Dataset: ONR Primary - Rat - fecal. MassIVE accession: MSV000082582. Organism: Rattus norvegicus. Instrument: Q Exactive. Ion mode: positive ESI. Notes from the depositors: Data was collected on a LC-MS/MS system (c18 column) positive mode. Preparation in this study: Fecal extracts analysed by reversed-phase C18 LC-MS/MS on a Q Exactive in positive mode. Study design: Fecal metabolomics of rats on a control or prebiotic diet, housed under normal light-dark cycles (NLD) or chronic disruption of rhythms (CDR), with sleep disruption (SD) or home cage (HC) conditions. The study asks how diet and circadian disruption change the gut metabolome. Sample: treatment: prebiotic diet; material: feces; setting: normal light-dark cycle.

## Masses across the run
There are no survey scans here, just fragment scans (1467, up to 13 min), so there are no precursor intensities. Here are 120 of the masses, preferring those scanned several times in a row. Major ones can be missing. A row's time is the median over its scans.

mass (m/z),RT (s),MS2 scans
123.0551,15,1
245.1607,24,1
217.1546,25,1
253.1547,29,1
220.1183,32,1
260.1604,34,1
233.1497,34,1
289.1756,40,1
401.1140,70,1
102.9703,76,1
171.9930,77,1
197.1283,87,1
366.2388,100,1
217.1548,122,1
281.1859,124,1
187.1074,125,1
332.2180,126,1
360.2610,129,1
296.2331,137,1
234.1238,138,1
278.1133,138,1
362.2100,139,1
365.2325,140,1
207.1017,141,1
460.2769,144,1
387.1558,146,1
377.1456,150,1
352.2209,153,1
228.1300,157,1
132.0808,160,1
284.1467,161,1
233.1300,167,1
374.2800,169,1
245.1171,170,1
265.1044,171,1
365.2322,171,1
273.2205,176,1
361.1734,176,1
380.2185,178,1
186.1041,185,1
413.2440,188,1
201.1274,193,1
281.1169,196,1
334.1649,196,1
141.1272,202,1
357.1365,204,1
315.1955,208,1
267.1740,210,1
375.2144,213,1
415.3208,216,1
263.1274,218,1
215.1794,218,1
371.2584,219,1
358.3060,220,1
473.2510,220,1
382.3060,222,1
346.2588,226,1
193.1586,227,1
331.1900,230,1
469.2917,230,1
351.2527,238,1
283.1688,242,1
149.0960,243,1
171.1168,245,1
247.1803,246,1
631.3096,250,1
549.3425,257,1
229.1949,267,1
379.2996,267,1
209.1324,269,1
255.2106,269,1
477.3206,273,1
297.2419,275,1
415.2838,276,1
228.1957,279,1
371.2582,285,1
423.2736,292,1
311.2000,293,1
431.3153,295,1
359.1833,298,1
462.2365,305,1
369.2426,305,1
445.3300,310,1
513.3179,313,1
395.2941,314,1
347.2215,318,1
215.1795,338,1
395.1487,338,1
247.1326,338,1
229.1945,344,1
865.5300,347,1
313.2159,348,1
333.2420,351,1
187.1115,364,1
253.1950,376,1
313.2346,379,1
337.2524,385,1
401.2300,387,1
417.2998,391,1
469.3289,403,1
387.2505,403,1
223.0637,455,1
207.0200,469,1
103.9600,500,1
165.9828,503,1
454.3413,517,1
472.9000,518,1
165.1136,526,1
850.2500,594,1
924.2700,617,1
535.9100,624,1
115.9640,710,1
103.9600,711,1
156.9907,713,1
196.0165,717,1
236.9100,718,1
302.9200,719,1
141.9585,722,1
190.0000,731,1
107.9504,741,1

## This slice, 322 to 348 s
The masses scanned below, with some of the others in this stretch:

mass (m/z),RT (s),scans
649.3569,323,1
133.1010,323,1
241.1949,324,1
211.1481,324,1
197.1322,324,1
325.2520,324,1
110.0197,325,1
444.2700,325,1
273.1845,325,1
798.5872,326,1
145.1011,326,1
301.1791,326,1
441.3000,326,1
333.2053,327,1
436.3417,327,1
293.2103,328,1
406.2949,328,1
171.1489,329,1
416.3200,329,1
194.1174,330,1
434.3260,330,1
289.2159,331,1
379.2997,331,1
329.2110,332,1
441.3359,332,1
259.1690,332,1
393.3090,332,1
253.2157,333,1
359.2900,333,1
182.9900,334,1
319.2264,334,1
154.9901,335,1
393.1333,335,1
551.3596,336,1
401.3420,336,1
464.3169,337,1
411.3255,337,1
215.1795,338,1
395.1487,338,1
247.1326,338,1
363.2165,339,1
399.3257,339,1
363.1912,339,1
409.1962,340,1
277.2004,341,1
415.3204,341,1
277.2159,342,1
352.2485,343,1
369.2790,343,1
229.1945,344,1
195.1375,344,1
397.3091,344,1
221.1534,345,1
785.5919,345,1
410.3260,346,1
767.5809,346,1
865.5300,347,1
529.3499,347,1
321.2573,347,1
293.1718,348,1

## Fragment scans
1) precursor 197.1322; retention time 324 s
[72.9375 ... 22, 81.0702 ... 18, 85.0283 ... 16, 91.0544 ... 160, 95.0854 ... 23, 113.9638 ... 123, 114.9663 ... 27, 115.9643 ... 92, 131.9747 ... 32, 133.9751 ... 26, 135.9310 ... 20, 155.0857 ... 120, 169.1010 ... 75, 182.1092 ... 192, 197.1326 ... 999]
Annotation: Tentative composition C15H17+. This scan alone may not settle the call. Confidence 0.75.
Annotated peaks:
  197.1326: precursor
  182.1092: C14H14+•
  169.1010: C13H13+
  155.0857: C12H11+
  95.0854: C7H11+
  91.0544: C7H7+
  81.0702: C6H9+

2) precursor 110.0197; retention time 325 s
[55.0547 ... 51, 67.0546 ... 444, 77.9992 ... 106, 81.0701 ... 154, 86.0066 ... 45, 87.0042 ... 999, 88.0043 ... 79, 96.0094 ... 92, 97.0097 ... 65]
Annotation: No confident match or formula.

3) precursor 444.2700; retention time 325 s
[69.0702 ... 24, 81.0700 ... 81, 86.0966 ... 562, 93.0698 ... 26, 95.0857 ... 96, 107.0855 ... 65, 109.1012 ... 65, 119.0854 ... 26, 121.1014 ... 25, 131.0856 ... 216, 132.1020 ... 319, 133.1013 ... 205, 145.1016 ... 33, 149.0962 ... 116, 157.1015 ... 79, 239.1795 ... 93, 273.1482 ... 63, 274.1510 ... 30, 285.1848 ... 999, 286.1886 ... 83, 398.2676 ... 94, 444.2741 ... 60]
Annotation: Tentative formulas, best first: C21H38N3O7+, score 0.82. The first would be C21H37N3O7 as [M+H]+. If C21H38N3O7+: assigned product ions: 285.1848 C19H25O2+, 239.1795 C18H23+, 157.1015 C12H13+, 149.0962 C10H13O+, 133.1013 C10H13+, 132.1020 C6H14NO2+, 131.0856 C10H11+, 109.1012 C8H13+, 107.0855 C8H11+, 95.0857 C7H11+, 86.0966 C5H12N+, 81.0700 C6H9+.

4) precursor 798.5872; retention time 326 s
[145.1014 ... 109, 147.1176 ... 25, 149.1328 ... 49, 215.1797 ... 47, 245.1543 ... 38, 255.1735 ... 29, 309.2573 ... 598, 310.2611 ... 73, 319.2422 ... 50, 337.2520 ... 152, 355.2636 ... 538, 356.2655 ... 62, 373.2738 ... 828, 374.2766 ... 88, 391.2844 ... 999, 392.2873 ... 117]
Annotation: [2M+NH4]+ of C24H38O4; probably 12-Ketolithocholic acid, CC(CCC(=O)O)C1CCC2C3CCC4CC(O)CCC4(C)C3CC(=O)C12C or a near isomer. Confidence 0.77. Likely class: Steroids and steroid derivatives. Another ion of the same compound would help confirm this.
Annotated peaks:
  391.2844: C24H39O4+
  373.2738: C24H37O3+
  355.2636: C24H35O2+
  337.2520: C24H33O+
  319.2422: C24H31+
  309.2573: C23H33+
  215.1797: C16H23+
  149.1328: C11H17+
  145.1014: C11H13+

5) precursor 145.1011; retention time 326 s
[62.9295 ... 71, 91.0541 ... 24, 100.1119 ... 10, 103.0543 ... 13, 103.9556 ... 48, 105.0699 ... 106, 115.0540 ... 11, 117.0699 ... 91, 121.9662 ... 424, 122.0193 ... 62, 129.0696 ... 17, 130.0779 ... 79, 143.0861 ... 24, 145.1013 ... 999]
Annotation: Composition C11H13+; not identified further.

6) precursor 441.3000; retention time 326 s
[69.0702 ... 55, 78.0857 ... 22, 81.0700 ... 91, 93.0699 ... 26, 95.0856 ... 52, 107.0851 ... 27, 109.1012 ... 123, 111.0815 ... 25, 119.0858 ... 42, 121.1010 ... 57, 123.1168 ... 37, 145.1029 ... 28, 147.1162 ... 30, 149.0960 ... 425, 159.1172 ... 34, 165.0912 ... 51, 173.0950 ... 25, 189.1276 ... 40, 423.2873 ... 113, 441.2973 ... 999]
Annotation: Tentatively Maxacalcitol, C=C1C(=CC=C2CCCC3(C)C2CCC3C(C)OCCC(C)(C)O)CC(O)CC1O (C26H42O4, [M+Na]+). Confidence 0.56.
Possible structures for C26H42O4 [M+Na]+ (probability):
  Maxacalcitol, C=C1C(=CC=C2CCCC3(C)C2CCC3C(C)OCCC(C)(C)O)CC(O)CC1O 0.56
  CCC1C(=O)C2C3CCC(C(C)CCC(=O)O)C3(C)CCC2C2(C)CCC(O)CC12 0.09
  C=C1C(=CC=C2CCCC3(C)C2CCC3C(C)COCC(C)(C)O)CC(O)CC1O 0.05
  CC1OC(O)C2C1C(O)CC1C3(C)CCC4C(C)(C)CCCC4(C)C3CC(=O)C21C 0.04
  not listed 0.26
Annotated peaks:
  441.2973: precursor
  423.2873: C26H40NaO3+
  189.1276: C13H17O+
  165.0912: C10H13O2+
  159.1172: C12H15+
  149.0960: C10H13O+
  147.1162: C11H15+
  123.1168: C9H15+
  121.1010: C9H13+
  119.0858: C9H11+
  111.0815: C7H11O+
  109.1012: C8H13+
  107.0851: C8H11+
  95.0856: C7H11+
  93.0699: C7H9+
  81.0700: C6H9+
  69.0702: C5H9+

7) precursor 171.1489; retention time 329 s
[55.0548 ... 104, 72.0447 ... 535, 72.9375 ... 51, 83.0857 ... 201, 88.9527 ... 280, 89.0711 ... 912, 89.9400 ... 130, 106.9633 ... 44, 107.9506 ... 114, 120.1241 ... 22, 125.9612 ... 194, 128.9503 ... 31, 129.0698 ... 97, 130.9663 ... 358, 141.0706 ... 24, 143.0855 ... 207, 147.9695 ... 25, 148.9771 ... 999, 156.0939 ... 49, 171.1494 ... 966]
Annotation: Tentative composition C9H19N2O+.

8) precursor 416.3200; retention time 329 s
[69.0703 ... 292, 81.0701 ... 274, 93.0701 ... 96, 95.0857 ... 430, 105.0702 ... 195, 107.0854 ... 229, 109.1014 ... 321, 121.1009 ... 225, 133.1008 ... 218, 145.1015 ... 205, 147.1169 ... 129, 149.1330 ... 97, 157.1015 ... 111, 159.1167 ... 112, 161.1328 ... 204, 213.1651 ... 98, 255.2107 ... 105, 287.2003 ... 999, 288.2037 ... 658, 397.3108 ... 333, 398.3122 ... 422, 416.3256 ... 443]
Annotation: Fragments with one fitting formula: 161.1328 C12H17+, 159.1167 C12H15+, 157.1015 C12H13+, 149.1330 C11H17+, 147.1169 C11H15+, 145.1015 C11H13+, 133.1008 C10H13+, 121.1009 C9H13+, 109.1014 C8H13+, 107.0854 C8H11+, 105.0702 C8H9+, 95.0857 C7H11+, 93.0701 C7H9+, 81.0701 C6H9+, 69.0703 C5H9+.

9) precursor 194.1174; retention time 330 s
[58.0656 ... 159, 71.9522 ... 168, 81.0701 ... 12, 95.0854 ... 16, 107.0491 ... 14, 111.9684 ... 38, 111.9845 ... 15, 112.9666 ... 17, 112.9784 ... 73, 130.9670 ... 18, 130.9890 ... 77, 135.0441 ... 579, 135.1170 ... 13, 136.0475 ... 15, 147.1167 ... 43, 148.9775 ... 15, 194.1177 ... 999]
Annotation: Likely formula C11H16NO2 ([M]+, ion C11H16NO2+). Confidence 0.80.
Possible structures for C11H16NO2 [M]+ (probability):
  (4-carboxyphenyl)methyl-trimethylazanium, C[N+](C)(C)Cc1ccc(C(=O)O)cc1 0.48
  (3-carboxyphenyl)methyl-trimethylazanium, C[N+](C)(C)Cc1cccc(C(=O)O)c1 0.03
  not listed 0.49
Annotated peaks:
  194.1177: precursor
  135.0441: C8H7O2+
  58.0656: C3H8N+

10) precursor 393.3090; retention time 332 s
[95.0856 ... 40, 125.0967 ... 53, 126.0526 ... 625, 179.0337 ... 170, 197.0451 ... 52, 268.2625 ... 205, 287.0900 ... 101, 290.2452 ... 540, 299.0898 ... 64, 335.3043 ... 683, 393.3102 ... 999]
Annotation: [M+Na]+ of C21H42N2O3; probably Myristamidopropyl betaine, CCCCCCCCCCCCCC(=O)NCCC[N+](C)(C)CC(=O)[O-] or a near isomer. Confidence 0.73. Likely class: Carboxylic acids and derivatives.
Annotated peaks:
  393.3102: precursor
  335.3043: C19H40N2NaO+
  290.2452: C17H33NNaO+
  126.0526: C4H9NNaO2+
  125.0967: C8H13O+
  95.0856: C7H11+

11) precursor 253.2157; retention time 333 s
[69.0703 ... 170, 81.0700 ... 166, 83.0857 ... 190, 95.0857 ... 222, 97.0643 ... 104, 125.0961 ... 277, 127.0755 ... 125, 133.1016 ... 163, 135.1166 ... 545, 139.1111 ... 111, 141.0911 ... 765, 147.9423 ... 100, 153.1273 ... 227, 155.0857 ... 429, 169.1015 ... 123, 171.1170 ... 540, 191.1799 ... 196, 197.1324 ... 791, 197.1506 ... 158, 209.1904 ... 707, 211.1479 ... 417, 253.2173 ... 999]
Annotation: Tentative composition C16H29O2+. Confidence 0.77.
Annotated peaks:
  253.2173: precursor
  209.1904: C14H25O+
  191.1799: C14H23+
  153.1273: C10H17O+
  141.0911: C8H13O2+
  139.1111: C9H15O+
  135.1166: C10H15+
  133.1016: C10H13+
  127.0755: C7H11O2+
  125.0961: C8H13O+
  97.0643: C6H9O+
  95.0857: C7H11+
  83.0857: C6H11+
  81.0700: C6H9+
  69.0703: C5H9+

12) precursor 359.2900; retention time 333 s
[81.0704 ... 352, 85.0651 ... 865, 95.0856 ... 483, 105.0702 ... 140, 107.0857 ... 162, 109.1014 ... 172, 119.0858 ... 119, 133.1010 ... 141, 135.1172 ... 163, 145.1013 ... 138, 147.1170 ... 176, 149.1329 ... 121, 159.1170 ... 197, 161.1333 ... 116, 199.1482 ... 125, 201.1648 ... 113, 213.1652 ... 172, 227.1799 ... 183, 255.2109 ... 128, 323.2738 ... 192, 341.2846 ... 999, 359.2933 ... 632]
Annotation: Fragments with one fitting formula: 159.1170 C12H15+, 149.1329 C11H17+, 147.1170 C11H15+, 145.1013 C11H13+, 135.1172 C10H15+, 133.1010 C10H13+, 119.0858 C9H11+, 109.1014 C8H13+, 107.0857 C8H11+, 105.0702 C8H9+, 95.0856 C7H11+, 85.0651 C5H9O+, 81.0704 C6H9+.

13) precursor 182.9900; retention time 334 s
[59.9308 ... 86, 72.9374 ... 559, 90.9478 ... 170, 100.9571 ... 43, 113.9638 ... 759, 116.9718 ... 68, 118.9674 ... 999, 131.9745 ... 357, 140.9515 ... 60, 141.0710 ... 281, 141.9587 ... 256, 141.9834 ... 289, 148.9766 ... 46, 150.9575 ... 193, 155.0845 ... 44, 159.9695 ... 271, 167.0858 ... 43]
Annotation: Reads as inorganic or metal-containing ion. Confidence 0.80.

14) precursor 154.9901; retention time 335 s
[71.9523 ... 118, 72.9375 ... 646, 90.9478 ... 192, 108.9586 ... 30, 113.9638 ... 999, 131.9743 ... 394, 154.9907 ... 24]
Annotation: Reads as inorganic or metal-containing ion. Confidence 0.80.

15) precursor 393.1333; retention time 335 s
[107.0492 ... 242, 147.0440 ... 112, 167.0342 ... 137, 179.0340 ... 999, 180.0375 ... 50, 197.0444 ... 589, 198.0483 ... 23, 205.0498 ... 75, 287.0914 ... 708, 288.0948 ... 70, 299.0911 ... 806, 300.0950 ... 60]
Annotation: Likely formula C23H20O6 ([M+H]+, ion C23H21O6+). Confidence 1.00.
Possible structures for C23H20O6 [M+H]+ (probability):
  COc1cc(O)c(Cc2ccccc2O)c(O)c1C(=O)C=Cc1ccc(O)cc1 0.17
  methylphelligrin A, COc1cc2c(c(O)c1Cc1ccccc1O)C(=O)CC(c1ccc(O)cc1)O2 0.14
  Methylphelligrin B, COc1cc(O)c2c(c1Cc1ccccc1O)OC(c1ccc(O)cc1)CC2=O 0.11
  COc1cc(O)c(Cc2ccccc2O)c2c1C(=O)CC(c1ccc(O)cc1)O2 (in silico) 0.10
  not listed 0.48
Annotated peaks:
  299.0911: C17H15O5+
  287.0914: C16H15O5+
  205.0498: C11H9O4+
  197.0444: C9H9O5+
  179.0340: C9H7O4+
  167.0342: C8H7O4+
  147.0440: C9H7O2+
  107.0492: C7H7O+

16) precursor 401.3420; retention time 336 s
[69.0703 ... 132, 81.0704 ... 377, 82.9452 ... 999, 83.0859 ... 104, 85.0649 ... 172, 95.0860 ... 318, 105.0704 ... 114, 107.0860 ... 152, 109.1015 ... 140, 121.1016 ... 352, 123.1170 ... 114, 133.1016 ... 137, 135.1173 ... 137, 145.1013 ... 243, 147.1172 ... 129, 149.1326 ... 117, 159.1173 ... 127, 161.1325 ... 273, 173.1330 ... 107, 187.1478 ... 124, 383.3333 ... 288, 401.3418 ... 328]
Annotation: Composition C27H45O2+; not identified further. Confidence 1.00.
Possible structures for C27H44O2 [M+H]+ (probability):
  Calcidiol, C=C1CCC(O)CC1=CC=C1CCCC2(C)C1CCC2C(C)CCCC(C)(C)O 0.28
  cholesta-5,7-dien-3beta,25-diol, CC(CCCC(C)(C)O)C1CCC2C3=CC=C4CC(O)CCC4(C)C3CCC21C 0.12
  cholesta-5,7-dien-3beta,24S-diol, CC(C)C(O)CCC(C)C1CCC2C3=CC=C4CC(O)CCC4(C)C3CCC21C 0.12
  25-epoxycholesterol, CC(CCC1OC1(C)C)C1CCC2C3CC=C4CC(O)CCC4(C)C3CCC12C 0.08
  CC(=O)CCC(C)C1CCC2C3C(C)CC4CC(=O)CCC4(C)C3CC(C)C12C 0.08
  not listed 0.32
Annotated peaks:
  401.3418: precursor
  187.1478: C14H19+
  173.1330: C13H17+
  161.1325: C12H17+
  159.1173: C12H15+
  149.1326: C11H17+
  147.1172: C11H15+
  145.1013: C11H13+
  135.1173: C10H15+
  133.1016: C10H13+
  123.1170: C9H15+
  121.1016: C9H13+
  109.1015: C8H13+
  107.0860: C8H11+
  105.0704: C8H9+
  95.0860: C7H11+
  85.0649: C5H9O+
  83.0859: C6H11+
  81.0704: C6H9+
  69.0703: C5H9+

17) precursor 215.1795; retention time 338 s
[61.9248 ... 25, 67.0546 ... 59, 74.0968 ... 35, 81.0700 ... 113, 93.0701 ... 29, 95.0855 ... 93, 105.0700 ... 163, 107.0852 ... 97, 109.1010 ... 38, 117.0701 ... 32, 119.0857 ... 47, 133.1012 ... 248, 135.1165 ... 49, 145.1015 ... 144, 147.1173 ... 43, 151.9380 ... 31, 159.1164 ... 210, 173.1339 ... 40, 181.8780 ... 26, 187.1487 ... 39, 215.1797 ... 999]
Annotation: Composition C16H23+; not identified further. Confidence 1.00.
Annotated peaks:
  215.1797: precursor
  187.1487: C14H19+
  159.1164: C12H15+
  147.1173: C11H15+
  145.1015: C11H13+
  135.1165: C10H15+
  133.1012: C10H13+
  119.0857: C9H11+
  117.0701: C9H9+
  109.1010: C8H13+
  107.0852: C8H11+
  105.0700: C8H9+
  95.0855: C7H11+
  93.0701: C7H9+
  81.0700: C6H9+
  67.0546: C5H7+

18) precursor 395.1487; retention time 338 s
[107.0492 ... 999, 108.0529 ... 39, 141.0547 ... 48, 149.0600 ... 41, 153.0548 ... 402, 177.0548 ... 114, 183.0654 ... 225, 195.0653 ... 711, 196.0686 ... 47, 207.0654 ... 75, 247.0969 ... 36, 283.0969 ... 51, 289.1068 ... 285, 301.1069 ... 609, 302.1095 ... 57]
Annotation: Tentatively COc1cc(O)c(Cc2ccccc2O)c(O)c1C(=O)CCc1ccc(O)cc1 (C23H22O6, [M+H]+). Confidence 0.59. Likely class: Diarylheptanoids.
Possible structures for C23H22O6 [M+H]+ (probability):
  COc1cc(O)c(Cc2ccccc2O)c(O)c1C(=O)CCc1ccc(O)cc1 0.59
  not listed 0.41
Annotated peaks:
  301.1069: C17H17O5+
  289.1068: C16H17O5+
  283.0969: C17H15O4+
  207.0654: C11H11O4+
  195.0653: C10H11O4+
  183.0654: C9H11O4+
  177.0548: C10H9O3+
  153.0548: C8H9O3+
  149.0600: C9H9O2+
  141.0547: C7H9O3+
  107.0492: C7H7O+

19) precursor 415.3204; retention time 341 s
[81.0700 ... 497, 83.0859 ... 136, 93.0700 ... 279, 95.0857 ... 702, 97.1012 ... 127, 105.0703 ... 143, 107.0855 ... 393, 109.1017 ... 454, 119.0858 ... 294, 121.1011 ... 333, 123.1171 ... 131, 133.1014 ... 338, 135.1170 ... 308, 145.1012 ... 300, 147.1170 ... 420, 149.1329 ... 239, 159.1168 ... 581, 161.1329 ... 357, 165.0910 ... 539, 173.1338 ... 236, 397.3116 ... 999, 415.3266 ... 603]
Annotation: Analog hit: terpestacin | CC1=CCC2(C)C(=O)C(O)=C(C(C)CO)C2CC=C(C)C(O)CCC(C)=CCC1 | [M+H-H2O]+ | delta +30.0470 | +C2H6. (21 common, 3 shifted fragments) Ion formula C27H43O3+. The formula is firmer than the structure.
Annotated peaks:
  397.3116: C27H41O2+
  161.1329: C12H17+
  159.1168: C12H15+
  149.1329: C11H17+
  147.1170: C11H15+
  145.1012: C11H13+
  135.1170: C10H15+
  133.1014: C10H13+
  123.1171: C9H15+
  121.1011: C9H13+
  119.0858: C9H11+
  109.1017: C8H13+
  107.0855: C8H11+
  105.0703: C8H9+
  95.0857: C7H11+
  93.0700: C7H9+
  81.0700: C6H9+

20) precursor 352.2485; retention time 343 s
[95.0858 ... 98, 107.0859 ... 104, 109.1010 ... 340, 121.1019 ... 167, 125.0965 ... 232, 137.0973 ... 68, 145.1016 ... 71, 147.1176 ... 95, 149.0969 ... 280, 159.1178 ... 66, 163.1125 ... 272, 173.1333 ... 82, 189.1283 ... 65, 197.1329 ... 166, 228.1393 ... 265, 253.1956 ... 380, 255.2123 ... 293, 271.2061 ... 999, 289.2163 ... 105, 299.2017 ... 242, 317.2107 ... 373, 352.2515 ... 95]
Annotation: Likely formula C20H30O4 ([M+NH4]+, ion C20H34NO4+). Confidence 0.97.
Annotated peaks:
  352.2515: precursor
  317.2107: C20H29O3+
  299.2017: C20H27O2+
  289.2163: C19H29O2+
  271.2061: C19H27O+
  253.1956: C19H25+
  189.1283: C13H17O+
  173.1333: C13H17+
  163.1125: C11H15O+
  159.1178: C12H15+
  149.0969: C10H13O+
  147.1176: C11H15+
  145.1016: C11H13+
  125.0965: C8H13O+
  121.1019: C9H13+
  109.1010: C8H13+
  107.0859: C8H11+
  95.0858: C7H11+

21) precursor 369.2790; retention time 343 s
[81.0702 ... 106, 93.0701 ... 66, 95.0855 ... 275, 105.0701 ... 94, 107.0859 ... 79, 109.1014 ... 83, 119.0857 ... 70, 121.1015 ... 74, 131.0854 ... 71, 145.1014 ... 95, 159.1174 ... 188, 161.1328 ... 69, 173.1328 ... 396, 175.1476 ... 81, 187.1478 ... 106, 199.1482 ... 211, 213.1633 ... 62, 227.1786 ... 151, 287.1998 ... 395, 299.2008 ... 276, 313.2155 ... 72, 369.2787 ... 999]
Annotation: Composition C25H37O2+; not identified further. Confidence 0.96.
Annotated peaks:
  369.2787: precursor
  313.2155: C21H29O2+
  299.2008: C20H27O2+
  287.1998: C19H27O2+
  213.1633: C16H21+
  199.1482: C15H19+
  187.1478: C14H19+
  175.1476: C13H19+
  173.1328: C13H17+
  161.1328: C12H17+
  159.1174: C12H15+
  145.1014: C11H13+
  131.0854: C10H11+
  121.1015: C9H13+
  119.0857: C9H11+
  109.1014: C8H13+
  107.0859: C8H11+
  105.0701: C8H9+
  95.0855: C7H11+
  93.0701: C7H9+
  81.0702: C6H9+

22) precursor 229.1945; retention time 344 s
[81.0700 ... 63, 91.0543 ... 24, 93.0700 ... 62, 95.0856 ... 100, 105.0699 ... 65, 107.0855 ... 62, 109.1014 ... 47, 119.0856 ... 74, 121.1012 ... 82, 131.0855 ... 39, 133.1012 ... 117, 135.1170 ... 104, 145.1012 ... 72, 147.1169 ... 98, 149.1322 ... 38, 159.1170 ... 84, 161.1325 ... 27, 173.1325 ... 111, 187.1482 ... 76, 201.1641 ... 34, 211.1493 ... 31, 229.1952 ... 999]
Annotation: Composition C17H25+; not identified further. Confidence 0.99.
Annotated peaks:
  229.1952: precursor
  201.1641: C15H21+
  187.1482: C14H19+
  173.1325: C13H17+
  161.1325: C12H17+
  159.1170: C12H15+
  149.1322: C11H17+
  147.1169: C11H15+
  145.1012: C11H13+
  135.1170: C10H15+
  133.1012: C10H13+
  131.0855: C10H11+
  121.1012: C9H13+
  119.0856: C9H11+
  109.1014: C8H13+
  107.0855: C8H11+
  105.0699: C8H9+
  95.0856: C7H11+
  93.0700: C7H9+
  91.0543: C7H7+
  81.0700: C6H9+

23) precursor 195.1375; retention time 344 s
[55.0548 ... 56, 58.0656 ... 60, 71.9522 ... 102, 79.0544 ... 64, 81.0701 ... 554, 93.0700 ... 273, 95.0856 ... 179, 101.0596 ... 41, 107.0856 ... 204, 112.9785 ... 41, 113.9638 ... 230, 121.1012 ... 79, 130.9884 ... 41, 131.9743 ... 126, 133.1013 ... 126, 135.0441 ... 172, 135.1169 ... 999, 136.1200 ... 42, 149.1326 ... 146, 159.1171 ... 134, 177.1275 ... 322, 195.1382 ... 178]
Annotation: Likely formula C12H18O2 ([M+H]+, ion C12H19O2+). Confidence 0.96. Likely class: Lactones.
Annotated peaks:
  195.1382: precursor
  177.1275: C12H17O+
  159.1171: C12H15+
  149.1326: C11H17+
  135.1169: C10H15+
  133.1013: C10H13+
  121.1012: C9H13+
  107.0856: C8H11+
  101.0596: C5H9O2+
  95.0856: C7H11+
  93.0700: C7H9+
  81.0701: C6H9+
  79.0544: C6H7+
  55.0548: C4H7+

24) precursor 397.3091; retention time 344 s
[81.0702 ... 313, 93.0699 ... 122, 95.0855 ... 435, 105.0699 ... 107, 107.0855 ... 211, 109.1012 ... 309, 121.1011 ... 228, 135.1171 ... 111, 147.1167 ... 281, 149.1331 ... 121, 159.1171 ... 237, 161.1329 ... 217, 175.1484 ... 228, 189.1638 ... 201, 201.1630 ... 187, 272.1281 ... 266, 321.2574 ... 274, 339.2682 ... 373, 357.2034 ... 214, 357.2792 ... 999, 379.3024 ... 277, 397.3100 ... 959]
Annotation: Composition C27H41O2+; not identified further. Confidence 1.00. Likely class: Steroids and steroid derivatives.
Annotated peaks:
  397.3100: precursor
  357.2792: C24H37O2+
  339.2682: C24H35O+
  321.2574: C24H33+
  201.1630: C15H21+
  189.1638: C14H21+
  175.1484: C13H19+
  161.1329: C12H17+
  159.1171: C12H15+
  149.1331: C11H17+
  147.1167: C11H15+
  135.1171: C10H15+
  121.1011: C9H13+
  109.1012: C8H13+
  107.0855: C8H11+
  105.0699: C8H9+
  95.0855: C7H11+
  93.0699: C7H9+
  81.0702: C6H9+

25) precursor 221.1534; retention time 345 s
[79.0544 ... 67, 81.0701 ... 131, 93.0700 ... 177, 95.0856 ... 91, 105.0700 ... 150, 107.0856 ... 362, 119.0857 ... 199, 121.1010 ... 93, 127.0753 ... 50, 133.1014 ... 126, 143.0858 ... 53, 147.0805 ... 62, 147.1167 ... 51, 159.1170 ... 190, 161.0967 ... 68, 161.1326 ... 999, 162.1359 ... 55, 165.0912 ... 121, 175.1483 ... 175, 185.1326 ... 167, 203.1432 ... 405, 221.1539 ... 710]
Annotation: Level 3: related to the [M+H-H2O]+ ion of Walleminone, C=C1CC(O)C(O)C(C)C(=O)CC2C1CC2(C)C, with -CH2 (-14.0157 Da). (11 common, 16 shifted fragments) Ion formula C14H21O2+. Treat the relationship as a lead only.
Annotated peaks:
  221.1539: precursor
  203.1432: C14H19O+
  185.1326: C14H17+
  175.1483: C13H19+
  165.0912: C10H13O2+
  161.1326: C12H17+
  161.0967: C11H13O+
  159.1170: C12H15+
  147.1167: C11H15+
  147.0805: C10H11O+
  143.0858: C11H11+
  133.1014: C10H13+
  127.0753: C7H11O2+
  121.1010: C9H13+
  119.0857: C9H11+
  107.0856: C8H11+
  105.0700: C8H9+
  95.0856: C7H11+
  93.0700: C7H9+
  81.0701: C6H9+
  79.0544: C6H7+

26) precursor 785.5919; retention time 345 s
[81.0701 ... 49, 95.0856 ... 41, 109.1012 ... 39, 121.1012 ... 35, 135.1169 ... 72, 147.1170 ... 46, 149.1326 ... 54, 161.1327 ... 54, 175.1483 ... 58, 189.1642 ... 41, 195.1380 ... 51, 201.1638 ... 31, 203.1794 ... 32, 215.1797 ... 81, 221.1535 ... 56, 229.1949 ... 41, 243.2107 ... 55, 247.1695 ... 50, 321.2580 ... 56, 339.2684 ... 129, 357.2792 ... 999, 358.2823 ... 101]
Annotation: Composition C48H81O8+; not identified further. Confidence 1.00.
Annotated peaks:
  357.2792: C24H37O2+
  339.2684: C24H35O+
  321.2580: C24H33+
  247.1695: C16H23O2+
  243.2107: C18H27+
  229.1949: C17H25+
  221.1535: C14H21O2+
  215.1797: C16H23+
  195.1380: C12H19O2+
  189.1642: C14H21+
  175.1483: C13H19+
  161.1327: C12H17+
  149.1326: C11H17+
  147.1170: C11H15+
  135.1169: C10H15+
  95.0856: C7H11+
  81.0701: C6H9+

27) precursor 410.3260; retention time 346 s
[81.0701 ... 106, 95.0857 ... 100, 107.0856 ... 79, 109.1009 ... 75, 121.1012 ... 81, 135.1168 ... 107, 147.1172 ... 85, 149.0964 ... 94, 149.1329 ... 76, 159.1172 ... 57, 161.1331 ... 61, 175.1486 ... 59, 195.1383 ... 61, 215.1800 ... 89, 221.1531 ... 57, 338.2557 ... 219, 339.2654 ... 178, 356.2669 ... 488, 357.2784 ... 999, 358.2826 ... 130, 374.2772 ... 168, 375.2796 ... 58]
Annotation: [M+NH4]+ of C24H40O4; probably Deoxycholic acid, CC(CCC(=O)O)C1CCC2C3CCC4CC(O)CCC4(C)C3CC(O)C12C or a near isomer. Confidence 0.81.
Possible structures for C24H40O4 [M+NH4]+ (probability):
  Deoxycholic acid, CC(CCC(=O)O)C1CCC2C3CCC4CC(O)CCC4(C)C3CC(O)C12C 0.35
  Hyodeoxycholic acid, CC(CCC(=O)O)C1CCC2C3CC(O)C4CC(O)CCC4(C)C3CCC12C 0.08
  ChenoDeoxyCholic acid, CC(CCC(=O)O)C1CCC2C3C(O)CC4CC(O)CCC4(C)C3CCC12C 0.08
  CC(CCC(=O)O)C1CCC2C3CCC4CC(O)CCC4(C)C3C(O)CC12C 0.04
  11beta,12beta-Dihydroxy-5beta-cholan-24-oic Acid, CC(CCC(=O)O)C1CCC2C3CCC4CCCCC4(C)C3C(O)C(O)C12C 0.04
  not listed 0.41
Annotated peaks:
  357.2784: C24H37O2+
  221.1531: C14H21O2+
  215.1800: C16H23+
  195.1383: C12H19O2+
  175.1486: C13H19+
  161.1331: C12H17+
  159.1172: C12H15+
  149.1329: C11H17+
  149.0964: C10H13O+
  147.1172: C11H15+
  135.1168: C10H15+
  121.1012: C9H13+
  109.1009: C8H13+
  107.0856: C8H11+
  95.0857: C7H11+
  81.0701: C6H9+

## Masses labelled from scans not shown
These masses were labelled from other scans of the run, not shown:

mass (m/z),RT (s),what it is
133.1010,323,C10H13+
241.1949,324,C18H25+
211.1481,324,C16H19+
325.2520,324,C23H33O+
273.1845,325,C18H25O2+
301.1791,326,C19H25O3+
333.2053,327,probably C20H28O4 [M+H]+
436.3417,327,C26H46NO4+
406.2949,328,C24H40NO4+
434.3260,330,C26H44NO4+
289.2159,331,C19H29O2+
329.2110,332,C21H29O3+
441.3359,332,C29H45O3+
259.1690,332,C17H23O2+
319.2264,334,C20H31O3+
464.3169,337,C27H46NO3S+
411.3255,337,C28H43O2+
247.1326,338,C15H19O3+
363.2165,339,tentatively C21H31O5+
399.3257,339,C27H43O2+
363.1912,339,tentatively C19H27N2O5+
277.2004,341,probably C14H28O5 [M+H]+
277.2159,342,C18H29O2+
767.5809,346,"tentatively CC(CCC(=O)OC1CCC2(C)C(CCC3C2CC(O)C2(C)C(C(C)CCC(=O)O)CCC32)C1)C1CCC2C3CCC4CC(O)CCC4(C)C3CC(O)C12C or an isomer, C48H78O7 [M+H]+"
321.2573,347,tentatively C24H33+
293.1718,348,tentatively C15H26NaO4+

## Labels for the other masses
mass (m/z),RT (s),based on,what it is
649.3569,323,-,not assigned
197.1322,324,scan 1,tentatively C15H17+
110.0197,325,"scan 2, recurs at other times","not assigned (perhaps background, or a peak's tail)"
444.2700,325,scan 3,not assigned
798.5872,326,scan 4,"likely 12-Ketolithocholic acid or an isomer, C24H38O4 [2M+NH4]+"
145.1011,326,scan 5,probably C11H13+
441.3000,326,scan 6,"tentatively Maxacalcitol, C26H42O4 [M+Na]+"
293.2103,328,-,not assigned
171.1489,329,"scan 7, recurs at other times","tentatively C9H19N2O+ (perhaps background, or a peak's tail)"
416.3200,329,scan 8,not assigned
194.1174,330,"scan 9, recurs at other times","probably C11H16NO2 [M]+ (perhaps background, or a peak's tail)"
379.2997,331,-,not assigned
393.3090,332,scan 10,"likely Myristamidopropyl betaine or an isomer, C21H42N2O3 [M+Na]+, usually a lab contaminant"
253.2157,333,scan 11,tentatively C16H29O2+
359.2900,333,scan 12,not assigned
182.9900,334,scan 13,probably an inorganic or metal-containing ion
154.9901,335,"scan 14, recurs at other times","probably an inorganic or metal-containing ion (perhaps background, or a peak's tail)"
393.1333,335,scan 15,probably C23H20O6 [M+H]+
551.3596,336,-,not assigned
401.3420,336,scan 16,C27H45O2+
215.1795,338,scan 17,C16H23+
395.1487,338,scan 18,"tentatively COc1cc(O)c(Cc2ccccc2O)c(O)c1C(=O)CCc1ccc(O)cc1, C23H22O6 [M+H]+"
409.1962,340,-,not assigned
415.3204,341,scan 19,C27H43O3+
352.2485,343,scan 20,probably C20H30O4 [M+NH4]+
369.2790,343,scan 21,C25H37O2+
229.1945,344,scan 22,C17H25+
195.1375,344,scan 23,probably C12H18O2 [M+H]+
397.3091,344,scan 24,C27H41O2+
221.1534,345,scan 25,C14H21O2+
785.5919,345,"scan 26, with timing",probably [2M+H]+ of the molecule that gives 410.3260 (likely Deoxycholic acid or an isomer)
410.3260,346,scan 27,"likely Deoxycholic acid or an isomer, C24H40O4 [M+NH4]+"
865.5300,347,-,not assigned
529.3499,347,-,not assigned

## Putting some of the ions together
- At 346 s, 2 masses probably come from one molecule, likely Deoxycholic acid or an isomer (C24H40O4): 410.3260 [M+NH4]+ and 785.5919 [2M+H]+.